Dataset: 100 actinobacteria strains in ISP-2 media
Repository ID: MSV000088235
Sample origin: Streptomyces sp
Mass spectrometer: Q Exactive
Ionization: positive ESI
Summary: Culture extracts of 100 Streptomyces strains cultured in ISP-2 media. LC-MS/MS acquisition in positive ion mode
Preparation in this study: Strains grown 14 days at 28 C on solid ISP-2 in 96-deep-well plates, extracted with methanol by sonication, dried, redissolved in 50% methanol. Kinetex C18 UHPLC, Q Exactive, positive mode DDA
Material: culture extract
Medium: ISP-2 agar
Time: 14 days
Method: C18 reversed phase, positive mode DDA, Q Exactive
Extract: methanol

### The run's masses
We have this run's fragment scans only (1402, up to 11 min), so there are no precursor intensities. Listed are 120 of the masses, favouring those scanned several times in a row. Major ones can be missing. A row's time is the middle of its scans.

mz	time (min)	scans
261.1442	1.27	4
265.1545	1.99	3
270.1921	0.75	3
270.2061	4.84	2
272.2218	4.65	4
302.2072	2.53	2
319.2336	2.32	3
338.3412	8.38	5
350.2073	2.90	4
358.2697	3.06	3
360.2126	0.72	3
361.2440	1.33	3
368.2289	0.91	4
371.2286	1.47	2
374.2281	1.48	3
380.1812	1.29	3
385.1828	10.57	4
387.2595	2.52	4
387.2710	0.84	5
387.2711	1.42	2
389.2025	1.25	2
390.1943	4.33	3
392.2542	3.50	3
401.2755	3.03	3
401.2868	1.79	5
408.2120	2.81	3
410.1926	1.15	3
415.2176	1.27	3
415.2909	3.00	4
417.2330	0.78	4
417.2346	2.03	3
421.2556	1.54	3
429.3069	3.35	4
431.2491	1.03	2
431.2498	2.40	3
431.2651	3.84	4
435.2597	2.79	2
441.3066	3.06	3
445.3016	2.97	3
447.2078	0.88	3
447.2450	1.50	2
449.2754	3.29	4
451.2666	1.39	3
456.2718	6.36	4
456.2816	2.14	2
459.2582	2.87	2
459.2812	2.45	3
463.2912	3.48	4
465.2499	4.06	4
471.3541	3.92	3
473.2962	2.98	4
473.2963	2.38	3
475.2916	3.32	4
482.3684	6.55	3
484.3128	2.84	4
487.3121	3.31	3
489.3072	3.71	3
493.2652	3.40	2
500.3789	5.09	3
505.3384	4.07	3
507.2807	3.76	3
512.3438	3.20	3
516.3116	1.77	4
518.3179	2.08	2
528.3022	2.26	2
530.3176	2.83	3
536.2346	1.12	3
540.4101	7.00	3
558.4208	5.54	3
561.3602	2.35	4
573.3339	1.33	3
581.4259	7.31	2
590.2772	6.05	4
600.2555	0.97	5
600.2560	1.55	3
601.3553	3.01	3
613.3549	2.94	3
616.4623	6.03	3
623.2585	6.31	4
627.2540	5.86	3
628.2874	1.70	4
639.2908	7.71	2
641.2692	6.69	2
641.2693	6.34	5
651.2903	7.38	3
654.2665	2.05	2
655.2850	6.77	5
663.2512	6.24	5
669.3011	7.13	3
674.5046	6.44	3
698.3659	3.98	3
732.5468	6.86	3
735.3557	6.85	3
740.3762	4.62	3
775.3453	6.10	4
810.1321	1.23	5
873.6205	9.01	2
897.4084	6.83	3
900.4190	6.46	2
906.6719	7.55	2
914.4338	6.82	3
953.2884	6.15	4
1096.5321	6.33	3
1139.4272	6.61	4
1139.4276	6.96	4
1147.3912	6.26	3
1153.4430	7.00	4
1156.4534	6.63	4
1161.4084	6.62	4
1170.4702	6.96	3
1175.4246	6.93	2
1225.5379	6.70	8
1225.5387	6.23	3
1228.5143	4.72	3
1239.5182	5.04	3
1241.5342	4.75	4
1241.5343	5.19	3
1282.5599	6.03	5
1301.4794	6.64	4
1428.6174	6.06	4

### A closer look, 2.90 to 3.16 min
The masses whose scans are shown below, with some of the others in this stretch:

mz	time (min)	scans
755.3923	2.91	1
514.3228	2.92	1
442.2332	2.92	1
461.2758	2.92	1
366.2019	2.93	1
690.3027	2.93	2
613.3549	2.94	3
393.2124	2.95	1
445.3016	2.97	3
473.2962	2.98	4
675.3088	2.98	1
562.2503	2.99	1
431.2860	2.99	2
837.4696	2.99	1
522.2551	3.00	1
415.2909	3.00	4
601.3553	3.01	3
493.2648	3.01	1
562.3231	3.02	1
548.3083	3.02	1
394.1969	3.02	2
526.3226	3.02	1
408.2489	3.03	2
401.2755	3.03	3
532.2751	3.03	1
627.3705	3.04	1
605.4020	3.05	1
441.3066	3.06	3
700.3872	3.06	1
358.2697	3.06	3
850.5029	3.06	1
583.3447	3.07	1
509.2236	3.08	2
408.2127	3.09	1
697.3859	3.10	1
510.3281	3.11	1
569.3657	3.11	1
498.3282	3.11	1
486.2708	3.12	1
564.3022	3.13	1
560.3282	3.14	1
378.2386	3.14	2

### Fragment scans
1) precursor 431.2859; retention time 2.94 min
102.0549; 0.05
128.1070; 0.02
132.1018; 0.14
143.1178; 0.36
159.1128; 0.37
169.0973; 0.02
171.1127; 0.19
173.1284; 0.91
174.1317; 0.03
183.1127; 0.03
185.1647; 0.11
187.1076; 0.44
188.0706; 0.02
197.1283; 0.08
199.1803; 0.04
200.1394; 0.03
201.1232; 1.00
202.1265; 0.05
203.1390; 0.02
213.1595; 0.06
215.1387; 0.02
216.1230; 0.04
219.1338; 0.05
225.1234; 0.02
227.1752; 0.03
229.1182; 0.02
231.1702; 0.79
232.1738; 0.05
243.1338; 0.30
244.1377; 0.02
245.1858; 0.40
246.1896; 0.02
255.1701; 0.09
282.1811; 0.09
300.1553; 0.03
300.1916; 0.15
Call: C20H39N4O6+; most likely C20H38N4O6 as [M+H]+. No structure assigned. (p = 0.90).
Assigned peaks: 102.0549 C4H8NO2+; 132.1018 C6H14NO2+; 143.1178 C7H15N2O+; 159.1128 C7H15N2O2+; 171.1127 C8H15N2O2+; 173.1284 C8H17N2O2+; 185.1647 C10H21N2O+; 187.1076 C8H15N2O3+; 197.1283 C10H17N2O2+; 201.1232 C9H17N2O3+; 213.1595 C11H21N2O2+; 216.1230 C10H18NO4+; 219.1338 C9H19N2O4+; 231.1702 C11H23N2O3+; 243.1338 C11H19N2O4+; 245.1858 C12H25N2O3+; 255.1701 C13H23N2O3+; 282.1811 C14H24N3O3+; 300.1916 C14H26N3O4+
Possible structures for C20H38N4O6 [M+H]+ (probability): CC(C)CC(NC(=O)C(NC(=O)C(NC(=O)C(N)C(C)O)C(C)C)C(C)C)C(=O)O (in silico) (8%); CCC(C)C(NC(=O)C(NC(=O)C(NC(=O)C(N)C(C)O)C(C)C)C(C)C)C(=O)O (in silico) (6%); not listed (86%)

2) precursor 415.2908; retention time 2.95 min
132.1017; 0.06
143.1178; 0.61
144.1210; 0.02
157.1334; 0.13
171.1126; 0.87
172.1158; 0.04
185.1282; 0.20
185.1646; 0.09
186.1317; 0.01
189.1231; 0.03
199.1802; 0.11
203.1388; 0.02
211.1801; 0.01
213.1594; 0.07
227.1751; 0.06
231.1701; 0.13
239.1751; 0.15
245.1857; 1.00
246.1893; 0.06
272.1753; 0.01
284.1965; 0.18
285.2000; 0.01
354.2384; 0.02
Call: C20H39N4O5+; most likely C20H38N4O5 as [M+H]+. No structure assigned. (p = 0.99).
Assigned peaks: 132.1017 C6H14NO2+; 143.1178 C7H15N2O+; 157.1334 C8H17N2O+; 171.1126 C8H15N2O2+; 185.1282 C9H17N2O2+; 185.1646 C10H21N2O+; 199.1802 C11H23N2O+; 213.1594 C11H21N2O2+; 227.1751 C12H23N2O2+; 231.1701 C11H23N2O3+; 239.1751 C13H23N2O2+; 245.1857 C12H25N2O3+; 284.1965 C14H26N3O3+

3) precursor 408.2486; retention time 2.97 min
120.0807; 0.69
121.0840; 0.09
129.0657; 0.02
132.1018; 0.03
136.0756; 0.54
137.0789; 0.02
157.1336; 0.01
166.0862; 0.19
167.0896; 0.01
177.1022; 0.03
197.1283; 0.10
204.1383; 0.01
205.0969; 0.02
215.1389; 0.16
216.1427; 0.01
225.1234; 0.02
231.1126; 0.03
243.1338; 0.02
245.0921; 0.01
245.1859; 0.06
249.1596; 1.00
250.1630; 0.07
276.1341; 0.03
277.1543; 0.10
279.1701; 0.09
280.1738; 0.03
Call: C21H34N3O5+; most likely C21H33N3O5 as [M+H]+. No structure assigned. (p = 0.97).
Assigned peaks: 120.0807 C8H10N+; 136.0756 C8H10NO+; 166.0862 C9H12NO2+; 197.1283 C10H17N2O2+; 215.1389 C10H19N2O3+; 245.1859 C12H25N2O3+; 249.1596 C14H21N2O2+; 277.1543 C15H21N2O3+; 279.1701 C15H23N2O3+
Possible structures for C21H33N3O5 [M+H]+ (probability): Tyr-Leu-Leu, CC(C)CC(NC(=O)C(CC(C)C)NC(=O)C(N)Cc1ccc(O)cc1)C(=O)O (7%); Neurotensin 11-13, CCC(C)C(NC(=O)C(N)Cc1ccc(O)cc1)C(=O)NC(CC(C)C)C(=O)O (4%); not listed (89%)

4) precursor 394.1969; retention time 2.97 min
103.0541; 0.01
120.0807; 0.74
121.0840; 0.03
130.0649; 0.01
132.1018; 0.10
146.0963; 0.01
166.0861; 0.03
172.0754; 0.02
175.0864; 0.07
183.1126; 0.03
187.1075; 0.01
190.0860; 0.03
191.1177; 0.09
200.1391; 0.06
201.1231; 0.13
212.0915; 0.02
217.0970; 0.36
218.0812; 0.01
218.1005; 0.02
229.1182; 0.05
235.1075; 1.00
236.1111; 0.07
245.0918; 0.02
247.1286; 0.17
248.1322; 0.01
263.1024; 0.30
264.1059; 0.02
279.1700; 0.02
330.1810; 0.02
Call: C19H28N3O6+; most likely C19H27N3O6 as [M+H]+. No structure assigned. (p = 0.96).
Assigned peaks: 120.0807 C8H10N+; 132.1018 C6H14NO2+; 175.0864 C10H11N2O+; 191.1177 C11H15N2O+; 200.1391 C9H18N3O2+; 201.1231 C9H17N2O3+; 217.0970 C12H13N2O2+; 229.1182 C10H17N2O4+; 235.1075 C12H15N2O3+; 247.1286 C10H19N2O5+; 263.1024 C13H15N2O4+
Possible structures for C19H27N3O6 [M+H]+ (probability): Asp-Phe-Leu, CC(C)CC(NC(=O)C(Cc1ccccc1)NC(=O)C(N)CC(=O)O)C(=O)O (11%); Asp-Phe-Ile, CCC(C)C(NC(=O)C(Cc1ccccc1)NC(=O)C(N)CC(=O)O)C(=O)O (8%); not listed (81%)

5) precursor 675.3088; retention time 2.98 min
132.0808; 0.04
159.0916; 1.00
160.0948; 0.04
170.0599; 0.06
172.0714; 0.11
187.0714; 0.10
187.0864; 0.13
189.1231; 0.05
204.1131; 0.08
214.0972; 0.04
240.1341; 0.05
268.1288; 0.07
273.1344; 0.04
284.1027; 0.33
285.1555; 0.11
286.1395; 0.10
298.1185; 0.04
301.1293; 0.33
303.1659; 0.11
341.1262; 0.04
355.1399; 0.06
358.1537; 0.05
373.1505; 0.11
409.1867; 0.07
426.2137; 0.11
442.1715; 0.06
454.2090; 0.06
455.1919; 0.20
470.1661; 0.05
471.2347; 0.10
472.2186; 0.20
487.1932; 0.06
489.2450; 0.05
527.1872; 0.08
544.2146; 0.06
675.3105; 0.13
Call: Ion formula probably C30H43N8O10+. (p = 0.57).
Assigned peaks: 132.0808 C9H10N+; 159.0916 C10H11N2+; 170.0599 C11H8NO+; 172.0714 C6H10N3O3+; 187.0714 C7H11N2O4+; 187.0864 C11H11N2O+; 189.1231 C8H17N2O3+; 204.1131 C11H14N3O+; 214.0972 C12H12N3O+; 240.1341 C11H18N3O3+; 268.1288 C12H18N3O4+; 284.1027 C15H14N3O3+; 286.1395 C12H20N3O5+; 298.1185 C16H16N3O3+; 303.1659 C12H23N4O5+; 470.1661 C22H24N5O7+; 487.1932 C22H27N6O7+; 544.2146 C24H30N7O8+; 675.3105 C30H43N8O10+ precursor

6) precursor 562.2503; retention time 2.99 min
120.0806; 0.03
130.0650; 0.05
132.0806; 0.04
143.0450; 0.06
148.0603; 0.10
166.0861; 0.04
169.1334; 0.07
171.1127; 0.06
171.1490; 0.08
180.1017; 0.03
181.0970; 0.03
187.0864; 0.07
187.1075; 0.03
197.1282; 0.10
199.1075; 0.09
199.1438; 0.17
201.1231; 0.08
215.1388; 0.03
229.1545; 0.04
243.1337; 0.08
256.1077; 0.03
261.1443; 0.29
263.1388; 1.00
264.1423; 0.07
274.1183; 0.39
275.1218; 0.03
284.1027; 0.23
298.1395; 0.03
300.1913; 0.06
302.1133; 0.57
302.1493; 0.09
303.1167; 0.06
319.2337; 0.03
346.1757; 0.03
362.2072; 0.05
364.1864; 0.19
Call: C26H36N5O9+; most likely C26H35N5O9 as [M+H]+. No structure assigned. (p = 0.99). Likely class: Polypeptides.
Assigned peaks: 130.0650 C9H8N+; 132.0806 C9H10N+; 143.0450 C5H7N2O3+; 148.0603 C5H10NO4+; 166.0861 C9H12NO2+; 169.1334 C9H17N2O+; 171.1127 C8H15N2O2+; 171.1490 C9H19N2O+; 187.0864 C11H11N2O+; 197.1282 C10H17N2O2+; 199.1075 C9H15N2O3+; 199.1438 C10H19N2O2+; 201.1231 C9H17N2O3+; 229.1545 C11H21N2O3+; 243.1337 C11H19N2O4+; 261.1443 C11H21N2O5+; 263.1388 C14H19N2O3+; 274.1183 C14H16N3O3+; 284.1027 C15H14N3O3+; 300.1913 C14H26N3O4+; 302.1133 C15H16N3O4+; 302.1493 C16H20N3O3+; 362.2072 C19H28N3O4+; 364.1864 C18H26N3O5+

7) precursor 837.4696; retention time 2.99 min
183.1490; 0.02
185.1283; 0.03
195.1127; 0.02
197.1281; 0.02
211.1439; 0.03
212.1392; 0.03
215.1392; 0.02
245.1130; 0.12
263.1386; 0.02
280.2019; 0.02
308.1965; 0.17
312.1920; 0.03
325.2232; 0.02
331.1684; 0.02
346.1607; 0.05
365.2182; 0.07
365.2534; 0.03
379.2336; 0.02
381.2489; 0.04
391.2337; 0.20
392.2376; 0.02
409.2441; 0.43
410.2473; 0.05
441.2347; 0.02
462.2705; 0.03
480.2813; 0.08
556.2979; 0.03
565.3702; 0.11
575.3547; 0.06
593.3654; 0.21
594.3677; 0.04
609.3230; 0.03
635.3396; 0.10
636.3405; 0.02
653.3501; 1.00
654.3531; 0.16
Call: C42H66N6NaO10+; most likely C21H33N3O5 as [2M+Na]+. No structure assigned. Another ion of the same compound would help confirm this. (p = 0.74).
Assigned peaks: 308.1965 C16H26N3O3+

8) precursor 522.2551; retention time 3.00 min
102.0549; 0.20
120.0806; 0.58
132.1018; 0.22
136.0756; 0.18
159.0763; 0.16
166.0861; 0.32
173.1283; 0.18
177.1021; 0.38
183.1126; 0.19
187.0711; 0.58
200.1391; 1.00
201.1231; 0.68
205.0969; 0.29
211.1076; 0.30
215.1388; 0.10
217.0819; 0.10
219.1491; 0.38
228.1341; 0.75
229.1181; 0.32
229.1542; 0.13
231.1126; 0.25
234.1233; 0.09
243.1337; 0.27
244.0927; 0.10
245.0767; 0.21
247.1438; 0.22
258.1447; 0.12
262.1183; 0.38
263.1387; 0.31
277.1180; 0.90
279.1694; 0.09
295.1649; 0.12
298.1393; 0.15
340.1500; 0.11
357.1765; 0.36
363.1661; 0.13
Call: Ion formula probably C24H36N5O8+. (p = 0.80).
Assigned peaks: 102.0549 C4H8NO2+; 120.0806 C8H10N+; 132.1018 C6H14NO2+; 136.0756 C8H10NO+; 159.0763 C6H11N2O3+; 166.0861 C9H12NO2+; 173.1283 C8H17N2O2+; 177.1021 C10H13N2O+; 183.1126 C9H15N2O2+; 187.0711 C7H11N2O4+; 200.1391 C9H18N3O2+; 201.1231 C9H17N2O3+; 205.0969 C11H13N2O2+; 211.1076 C10H15N2O3+; 215.1388 C10H19N2O3+; 217.0819 C8H13N2O5+; 219.1491 C13H19N2O+; 228.1341 C10H18N3O3+; 229.1181 C10H17N2O4+; 229.1542 C11H21N2O3+; 231.1126 C13H15N2O2+; 234.1233 C12H16N3O2+; 243.1337 C11H19N2O4+; 244.0927 C9H14N3O5+; 245.0767 C9H13N2O6+; 247.1438 C14H19N2O2+; 258.1447 C11H20N3O4+; 262.1183 C13H16N3O3+; 263.1387 C14H19N2O3+; 277.1180 C14H17N2O4+; 279.1694 C15H23N2O3+; 295.1649 C15H23N2O4+; 298.1393 C13H20N3O5+; 340.1500 C15H22N3O6+; 357.1765 C15H25N4O6+; 363.1661 C17H23N4O5+
Possible structures for C24H35N5O8 [M+H]+ (probability): CC(=O)NC(CO)C(=O)NC(CC(C)C)C(=O)NC(CC(N)=O)C(=O)NC(Cc1ccccc1)C(=O)O (9%); CC(C)C(NC(=O)C(N)CCC(N)=O)C(=O)NC(CCC(=O)O)C(=O)NC(Cc1ccccc1)C(=O)O (in silico) (3%); not listed (88%)

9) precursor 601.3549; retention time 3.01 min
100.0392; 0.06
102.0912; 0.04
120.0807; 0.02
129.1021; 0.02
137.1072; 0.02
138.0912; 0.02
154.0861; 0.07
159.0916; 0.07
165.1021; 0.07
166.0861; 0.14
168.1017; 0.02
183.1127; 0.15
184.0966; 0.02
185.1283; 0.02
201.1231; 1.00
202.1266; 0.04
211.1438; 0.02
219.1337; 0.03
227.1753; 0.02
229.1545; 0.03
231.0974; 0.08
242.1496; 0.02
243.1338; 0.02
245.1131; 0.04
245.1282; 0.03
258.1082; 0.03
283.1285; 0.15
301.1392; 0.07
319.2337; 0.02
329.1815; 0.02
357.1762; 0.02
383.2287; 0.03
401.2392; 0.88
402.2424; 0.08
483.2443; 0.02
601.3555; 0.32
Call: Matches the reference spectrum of deferrioxamine E. Formula C27H48N6O9, ion [M+H]+, structure O=C1CCC(=O)N(O)CCCCCNC(=O)CCC(=O)N(O)CCCCCNC(=O)CCC(=O)N(O)CCCCCN1. Class: Phenylpropanoids and polyketides > Macrolactams.
Assigned peaks: 100.0392 C4H6NO2+; 102.0912 C5H12NO+; 138.0912 C8H12NO+; 154.0861 C8H12NO2+; 165.1021 C9H13N2O+; 166.0861 C9H12NO2+; 168.1017 C9H14NO2+; 183.1127 C9H15N2O2+; 201.1231 C9H17N2O3+; 219.1337 C9H19N2O4+; 283.1285 C13H19N2O5+; 319.2337 C14H31N4O4+; 401.2392 C18H33N4O6+; 483.2443 C22H35N4O8+; 601.3555 C27H49N6O9+ precursor

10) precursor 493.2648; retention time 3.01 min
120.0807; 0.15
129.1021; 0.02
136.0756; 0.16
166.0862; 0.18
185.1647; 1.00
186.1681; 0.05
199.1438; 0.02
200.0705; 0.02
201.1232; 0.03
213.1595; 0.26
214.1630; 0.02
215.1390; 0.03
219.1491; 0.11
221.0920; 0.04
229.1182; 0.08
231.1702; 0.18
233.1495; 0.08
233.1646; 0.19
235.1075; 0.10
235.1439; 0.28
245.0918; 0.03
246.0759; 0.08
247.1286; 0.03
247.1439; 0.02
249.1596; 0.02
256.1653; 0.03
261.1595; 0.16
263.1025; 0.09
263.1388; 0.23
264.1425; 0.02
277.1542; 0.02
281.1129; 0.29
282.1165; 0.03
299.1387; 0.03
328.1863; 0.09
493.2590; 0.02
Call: C24H37N4O7+; most likely C24H36N4O7 as [M+H]+. No structure assigned. (p = 0.99). Likely class: Polypeptides.
Assigned peaks: 120.0807 C8H10N+; 136.0756 C8H10NO+; 166.0862 C9H12NO2+; 185.1647 C10H21N2O+; 213.1595 C11H21N2O2+; 219.1491 C13H19N2O+; 229.1182 C10H17N2O4+; 231.1702 C11H23N2O3+; 233.1495 C10H21N2O4+; 233.1646 C14H21N2O+; 235.1075 C12H15N2O3+; 235.1439 C13H19N2O2+; 246.0759 C13H12NO4+; 261.1595 C15H21N2O2+; 263.1025 C13H15N2O4+; 263.1388 C14H19N2O3+; 281.1129 C13H17N2O5+; 328.1863 C15H26N3O5+

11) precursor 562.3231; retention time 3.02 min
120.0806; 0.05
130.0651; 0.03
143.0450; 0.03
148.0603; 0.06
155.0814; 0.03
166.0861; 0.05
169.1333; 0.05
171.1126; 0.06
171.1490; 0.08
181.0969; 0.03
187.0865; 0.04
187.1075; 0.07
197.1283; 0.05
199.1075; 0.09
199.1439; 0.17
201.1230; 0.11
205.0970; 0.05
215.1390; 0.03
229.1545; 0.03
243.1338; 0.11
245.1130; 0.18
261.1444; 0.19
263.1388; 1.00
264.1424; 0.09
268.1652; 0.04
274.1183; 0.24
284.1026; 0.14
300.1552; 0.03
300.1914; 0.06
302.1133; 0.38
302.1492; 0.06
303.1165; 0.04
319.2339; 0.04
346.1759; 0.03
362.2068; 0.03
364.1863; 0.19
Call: Ion formula probably C28H44N5O7+. (p = 0.56).
Assigned peaks: 120.0806 C8H10N+; 148.0603 C5H10NO4+; 166.0861 C9H12NO2+; 169.1333 C9H17N2O+; 171.1126 C8H15N2O2+; 171.1490 C9H19N2O+; 187.1075 C8H15N2O3+; 197.1283 C10H17N2O2+; 199.1075 C9H15N2O3+; 199.1439 C10H19N2O2+; 201.1230 C9H17N2O3+; 205.0970 C11H13N2O2+; 243.1338 C11H19N2O4+; 245.1130 C10H17N2O5+; 261.1444 C11H21N2O5+; 263.1388 C14H19N2O3+; 274.1183 C14H16N3O3+; 284.1026 C15H14N3O3+; 300.1914 C14H26N3O4+; 302.1133 C15H16N3O4+; 302.1492 C16H20N3O3+; 364.1863 C18H26N3O5+

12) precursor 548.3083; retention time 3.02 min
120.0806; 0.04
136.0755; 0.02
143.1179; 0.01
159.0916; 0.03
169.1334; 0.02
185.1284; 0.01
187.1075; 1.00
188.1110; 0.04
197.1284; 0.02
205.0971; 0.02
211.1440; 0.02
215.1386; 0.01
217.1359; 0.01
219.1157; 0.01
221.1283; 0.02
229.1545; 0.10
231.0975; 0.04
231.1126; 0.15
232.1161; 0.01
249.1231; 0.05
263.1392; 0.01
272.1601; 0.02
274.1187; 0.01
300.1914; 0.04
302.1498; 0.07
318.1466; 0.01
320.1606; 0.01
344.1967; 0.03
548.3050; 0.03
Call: C25H43N5NaO7+; most likely C25H43N5O7 as [M+Na]+. No structure assigned. Another ion of the same compound would help confirm this. (p = 0.90).
Assigned peaks: 120.0806 C8H10N+; 187.1075 C8H15N2O3+; 229.1545 C11H21N2O3+; 231.0975 C9H15N2O5+; 231.1126 C13H15N2O2+; 249.1231 C13H17N2O3+; 300.1914 C14H26N3O4+; 302.1498 C16H20N3O3+; 548.3050 C25H43N5NaO7+ precursor

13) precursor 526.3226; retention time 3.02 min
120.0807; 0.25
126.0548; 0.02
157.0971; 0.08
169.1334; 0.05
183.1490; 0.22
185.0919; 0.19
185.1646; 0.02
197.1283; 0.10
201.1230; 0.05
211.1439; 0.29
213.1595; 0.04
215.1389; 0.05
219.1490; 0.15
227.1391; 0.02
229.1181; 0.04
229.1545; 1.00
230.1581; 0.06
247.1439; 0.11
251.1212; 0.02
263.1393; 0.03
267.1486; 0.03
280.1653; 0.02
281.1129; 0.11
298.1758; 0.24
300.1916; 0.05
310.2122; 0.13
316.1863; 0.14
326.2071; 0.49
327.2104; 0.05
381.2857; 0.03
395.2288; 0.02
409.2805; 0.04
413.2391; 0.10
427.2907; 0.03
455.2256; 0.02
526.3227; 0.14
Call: C25H44N5O7+; most likely C25H43N5O7 as [M+H]+. No structure assigned. (p = 0.99). Likely class: Polypeptides.
Assigned peaks: 120.0807 C8H10N+; 157.0971 C7H13N2O2+; 169.1334 C9H17N2O+; 183.1490 C10H19N2O+; 185.0919 C8H13N2O3+; 197.1283 C10H17N2O2+; 201.1230 C9H17N2O3+; 211.1439 C11H19N2O2+; 215.1389 C10H19N2O3+; 219.1490 C13H19N2O+; 229.1545 C11H21N2O3+; 247.1439 C14H19N2O2+; 281.1129 C13H17N2O5+; 298.1758 C14H24N3O4+; 300.1916 C14H26N3O4+; 310.2122 C16H28N3O3+; 316.1863 C14H26N3O5+; 326.2071 C16H28N3O4+; 413.2391 C19H33N4O6+; 526.3227 C25H44N5O7+ precursor

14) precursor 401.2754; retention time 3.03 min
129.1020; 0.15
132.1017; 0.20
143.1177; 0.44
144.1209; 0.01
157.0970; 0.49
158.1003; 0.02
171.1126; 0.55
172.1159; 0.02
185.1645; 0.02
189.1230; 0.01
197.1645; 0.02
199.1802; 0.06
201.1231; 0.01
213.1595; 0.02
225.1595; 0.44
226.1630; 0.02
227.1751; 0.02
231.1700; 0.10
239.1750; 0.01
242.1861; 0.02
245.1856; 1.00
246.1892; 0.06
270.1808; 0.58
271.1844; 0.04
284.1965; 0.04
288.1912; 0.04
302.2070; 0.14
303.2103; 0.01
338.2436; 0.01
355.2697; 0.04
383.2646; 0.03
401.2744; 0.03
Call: C19H37N4O5+; most likely C19H36N4O5 as [M+H]+. No structure assigned. (p = 0.99). Likely class: Polypeptides.
Assigned peaks: 129.1020 C6H13N2O+; 132.1017 C6H14NO2+; 143.1177 C7H15N2O+; 157.0970 C7H13N2O2+; 171.1126 C8H15N2O2+; 199.1802 C11H23N2O+; 225.1595 C12H21N2O2+; 231.1700 C11H23N2O3+; 245.1856 C12H25N2O3+; 270.1808 C13H24N3O3+; 288.1912 C13H26N3O4+; 302.2070 C14H28N3O4+; 401.2744 C19H37N4O5+ precursor

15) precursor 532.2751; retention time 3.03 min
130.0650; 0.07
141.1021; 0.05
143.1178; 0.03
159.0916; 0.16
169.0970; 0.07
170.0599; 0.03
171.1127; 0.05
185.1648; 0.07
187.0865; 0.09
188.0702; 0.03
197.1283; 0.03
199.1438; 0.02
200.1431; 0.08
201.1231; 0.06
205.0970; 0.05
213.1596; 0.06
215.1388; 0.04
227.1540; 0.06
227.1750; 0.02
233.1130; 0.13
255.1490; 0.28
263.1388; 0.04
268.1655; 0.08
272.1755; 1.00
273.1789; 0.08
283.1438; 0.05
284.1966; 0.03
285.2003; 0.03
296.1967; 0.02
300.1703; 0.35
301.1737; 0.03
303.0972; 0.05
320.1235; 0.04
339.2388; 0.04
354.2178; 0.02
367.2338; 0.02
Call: Low-mass fragments fit 159.0916 C10H11N2+, 130.0650 C9H8N+. Often a marker: 159.0916 (tryptophan immonium); isomers are possible.

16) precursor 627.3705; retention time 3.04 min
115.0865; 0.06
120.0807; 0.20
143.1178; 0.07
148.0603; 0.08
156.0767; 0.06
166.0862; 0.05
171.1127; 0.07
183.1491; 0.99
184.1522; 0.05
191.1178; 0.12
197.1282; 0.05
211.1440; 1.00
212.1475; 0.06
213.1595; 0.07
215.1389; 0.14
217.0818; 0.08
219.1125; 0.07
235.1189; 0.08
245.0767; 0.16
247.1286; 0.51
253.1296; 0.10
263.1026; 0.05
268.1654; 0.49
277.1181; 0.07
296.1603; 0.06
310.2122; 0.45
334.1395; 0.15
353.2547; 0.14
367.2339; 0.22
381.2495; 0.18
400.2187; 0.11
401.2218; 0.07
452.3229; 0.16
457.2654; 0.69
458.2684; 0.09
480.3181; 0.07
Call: C29H51N6O9+; most likely C29H50N6O9 as [M+H]+. No structure assigned. (p = 0.79).
Assigned peaks: 115.0865 C5H11N2O+; 120.0807 C8H10N+; 143.1178 C7H15N2O+; 148.0603 C5H10NO4+; 156.0767 C6H10N3O2+; 166.0862 C9H12NO2+; 171.1127 C8H15N2O2+; 183.1491 C10H19N2O+; 191.1178 C11H15N2O+; 197.1282 C10H17N2O2+; 211.1440 C11H19N2O2+; 213.1595 C11H21N2O2+; 215.1389 C10H19N2O3+; 217.0818 C8H13N2O5+; 219.1125 C12H15N2O2+; 245.0767 C9H13N2O6+; 247.1286 C10H19N2O5+; 268.1654 C13H22N3O3+; 277.1181 C14H17N2O4+; 296.1603 C14H22N3O4+; 310.2122 C16H28N3O3+; 334.1395 C16H20N3O5+; 400.2187 C17H30N5O6+; 457.2654 C21H37N4O7+
Possible structures for C29H50N6O9 [M+H]+ (probability): CCC(C)C(NC(=O)C1CCCN1C(=O)C(N)C(C)C)C(=O)NC(C(=O)N1CCCC1C(=O)NC(C(=O)O)C(C)O)C(C)O (7%); CCC(C)C(NC(=O)C1CCCN1C(=O)C(CC(C)C)NC(=O)CN)C(=O)NC(CCC(=O)O)C(=O)NC(C(=O)O)C(C)C (in silico) (5%); CC(C)CC(NC(=O)C(CC(C)C)NC(=O)C1CCCN1C(=O)C1CCCN1C(=O)C(N)CO)C(=O)NC(C(=O)O)C(C)O (5%); CC(C)CC(NC(=O)C(CC(=O)O)NC(=O)C(CC(C)C)NC(=O)C(CC(C)C)NC(=O)CNC(=O)C1CCCN1)C(=O)O (4%); not listed (79%)

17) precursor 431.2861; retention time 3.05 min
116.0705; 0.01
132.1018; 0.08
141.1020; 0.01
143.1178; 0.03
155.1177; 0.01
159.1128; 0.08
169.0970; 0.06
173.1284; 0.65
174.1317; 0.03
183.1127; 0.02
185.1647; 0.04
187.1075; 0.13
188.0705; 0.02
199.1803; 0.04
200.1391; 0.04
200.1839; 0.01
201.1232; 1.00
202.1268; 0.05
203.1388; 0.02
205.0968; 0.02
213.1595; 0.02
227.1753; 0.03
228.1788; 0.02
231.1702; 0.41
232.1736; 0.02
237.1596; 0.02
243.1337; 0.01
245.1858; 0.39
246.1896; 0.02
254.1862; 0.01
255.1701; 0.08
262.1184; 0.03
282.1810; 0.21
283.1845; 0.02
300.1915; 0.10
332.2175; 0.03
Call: C20H39N4O6+; most likely C20H38N4O6 as [M+H]+. No structure assigned. (p = 0.94).
Assigned peaks: 132.1018 C6H14NO2+; 159.1128 C7H15N2O2+; 169.0970 C8H13N2O2+; 173.1284 C8H17N2O2+; 187.1075 C8H15N2O3+; 200.1391 C9H18N3O2+; 201.1232 C9H17N2O3+; 231.1702 C11H23N2O3+; 245.1858 C12H25N2O3+; 255.1701 C13H23N2O3+; 282.1810 C14H24N3O3+; 300.1915 C14H26N3O4+
Possible structures for C20H38N4O6 [M+H]+ (probability): CC(C)CC(NC(=O)C(NC(=O)C(NC(=O)C(N)C(C)O)C(C)C)C(C)C)C(=O)O (in silico) (8%); CCC(C)C(NC(=O)C(NC(=O)C(NC(=O)C(N)C(C)O)C(C)C)C(C)C)C(=O)O (in silico) (6%); not listed (86%)

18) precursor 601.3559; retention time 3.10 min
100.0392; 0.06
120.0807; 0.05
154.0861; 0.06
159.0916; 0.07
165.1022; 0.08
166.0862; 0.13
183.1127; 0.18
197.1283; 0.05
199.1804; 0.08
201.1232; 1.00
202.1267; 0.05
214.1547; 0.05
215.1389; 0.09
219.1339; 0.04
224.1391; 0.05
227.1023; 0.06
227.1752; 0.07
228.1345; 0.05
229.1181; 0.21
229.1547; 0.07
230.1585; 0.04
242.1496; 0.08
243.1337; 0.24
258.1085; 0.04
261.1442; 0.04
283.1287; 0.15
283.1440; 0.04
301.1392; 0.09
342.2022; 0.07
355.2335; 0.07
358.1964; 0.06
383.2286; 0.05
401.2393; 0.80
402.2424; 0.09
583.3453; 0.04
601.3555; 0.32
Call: C27H48N6O9, [M+H]+: deferrioxamine E or an isomer (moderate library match). O=C1CCC(=O)N(O)CCCCCNC(=O)CCC(=O)N(O)CCCCCNC(=O)CCC(=O)N(O)CCCCCN1. (Phenylpropanoids and polyketides > Macrolactams).
Assigned peaks: 100.0392 C4H6NO2+; 154.0861 C8H12NO2+; 165.1022 C9H13N2O+; 166.0862 C9H12NO2+; 183.1127 C9H15N2O2+; 201.1232 C9H17N2O3+; 219.1339 C9H19N2O4+; 401.2393 C18H33N4O6+; 583.3453 C27H47N6O8+; 601.3555 C27H49N6O9+ precursor

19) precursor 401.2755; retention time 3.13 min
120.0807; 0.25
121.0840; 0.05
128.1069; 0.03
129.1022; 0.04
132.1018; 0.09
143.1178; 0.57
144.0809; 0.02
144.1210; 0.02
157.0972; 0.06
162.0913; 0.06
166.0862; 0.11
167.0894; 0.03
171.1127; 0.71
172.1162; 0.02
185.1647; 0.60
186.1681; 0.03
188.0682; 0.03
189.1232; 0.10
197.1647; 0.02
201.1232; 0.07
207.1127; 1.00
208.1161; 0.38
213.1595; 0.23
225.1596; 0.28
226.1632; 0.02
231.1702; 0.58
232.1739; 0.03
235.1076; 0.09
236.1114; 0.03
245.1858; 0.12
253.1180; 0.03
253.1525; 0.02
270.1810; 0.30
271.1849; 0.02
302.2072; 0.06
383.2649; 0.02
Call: C19H37N4O5+; most likely C19H36N4O5 as [M+H]+. No structure assigned. (p = 0.95).
Assigned peaks: 120.0807 C8H10N+; 132.1018 C6H14NO2+; 143.1178 C7H15N2O+; 157.0972 C7H13N2O2+; 162.0913 C10H12NO+; 166.0862 C9H12NO2+; 171.1127 C8H15N2O2+; 185.1647 C10H21N2O+; 189.1232 C8H17N2O3+; 201.1232 C9H17N2O3+; 207.1127 C11H15N2O2+; 213.1595 C11H21N2O2+; 225.1596 C12H21N2O2+; 231.1702 C11H23N2O3+; 245.1858 C12H25N2O3+; 270.1810 C13H24N3O3+; 302.2072 C14H28N3O4+

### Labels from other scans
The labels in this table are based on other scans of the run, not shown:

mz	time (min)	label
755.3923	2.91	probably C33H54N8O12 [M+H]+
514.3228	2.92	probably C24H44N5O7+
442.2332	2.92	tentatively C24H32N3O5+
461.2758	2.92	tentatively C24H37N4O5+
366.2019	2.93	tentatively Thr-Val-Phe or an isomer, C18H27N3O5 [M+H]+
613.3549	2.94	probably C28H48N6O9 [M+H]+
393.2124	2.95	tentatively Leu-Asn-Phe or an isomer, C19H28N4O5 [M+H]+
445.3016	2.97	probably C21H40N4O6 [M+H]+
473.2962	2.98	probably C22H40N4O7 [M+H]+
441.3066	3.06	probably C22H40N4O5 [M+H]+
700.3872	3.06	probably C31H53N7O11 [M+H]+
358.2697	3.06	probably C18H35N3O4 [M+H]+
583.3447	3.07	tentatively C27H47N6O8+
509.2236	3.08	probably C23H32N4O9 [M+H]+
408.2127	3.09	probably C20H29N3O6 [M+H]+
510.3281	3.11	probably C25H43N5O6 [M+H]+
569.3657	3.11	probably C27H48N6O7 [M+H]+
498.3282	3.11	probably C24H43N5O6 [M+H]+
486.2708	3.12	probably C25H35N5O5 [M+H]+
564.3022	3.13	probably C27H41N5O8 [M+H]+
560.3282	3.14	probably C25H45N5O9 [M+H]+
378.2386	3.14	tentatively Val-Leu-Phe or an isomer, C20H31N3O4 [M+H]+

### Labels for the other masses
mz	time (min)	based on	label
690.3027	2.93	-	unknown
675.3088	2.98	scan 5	tentatively C30H43N8O10+
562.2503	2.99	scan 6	probably C26H35N5O9 [M+H]+
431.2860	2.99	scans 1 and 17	probably C20H38N4O6 [M+H]+
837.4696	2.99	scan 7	probably C21H33N3O5 [2M+Na]+
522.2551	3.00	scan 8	tentatively C24H36N5O8+
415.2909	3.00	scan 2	probably C20H38N4O5 [M+H]+
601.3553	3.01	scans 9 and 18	putatively deferrioxamine E, C27H48N6O9 [M+H]+
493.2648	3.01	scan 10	probably C24H36N4O7 [M+H]+
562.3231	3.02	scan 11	tentatively C28H44N5O7+
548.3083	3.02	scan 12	probably C25H43N5O7 [M+Na]+
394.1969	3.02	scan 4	probably C19H27N3O6 [M+H]+
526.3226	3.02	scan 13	probably C25H43N5O7 [M+H]+
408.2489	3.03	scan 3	probably C21H33N3O5 [M+H]+
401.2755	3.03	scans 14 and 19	probably C19H36N4O5 [M+H]+
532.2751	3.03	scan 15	unknown
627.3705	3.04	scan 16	probably C29H50N6O9 [M+H]+
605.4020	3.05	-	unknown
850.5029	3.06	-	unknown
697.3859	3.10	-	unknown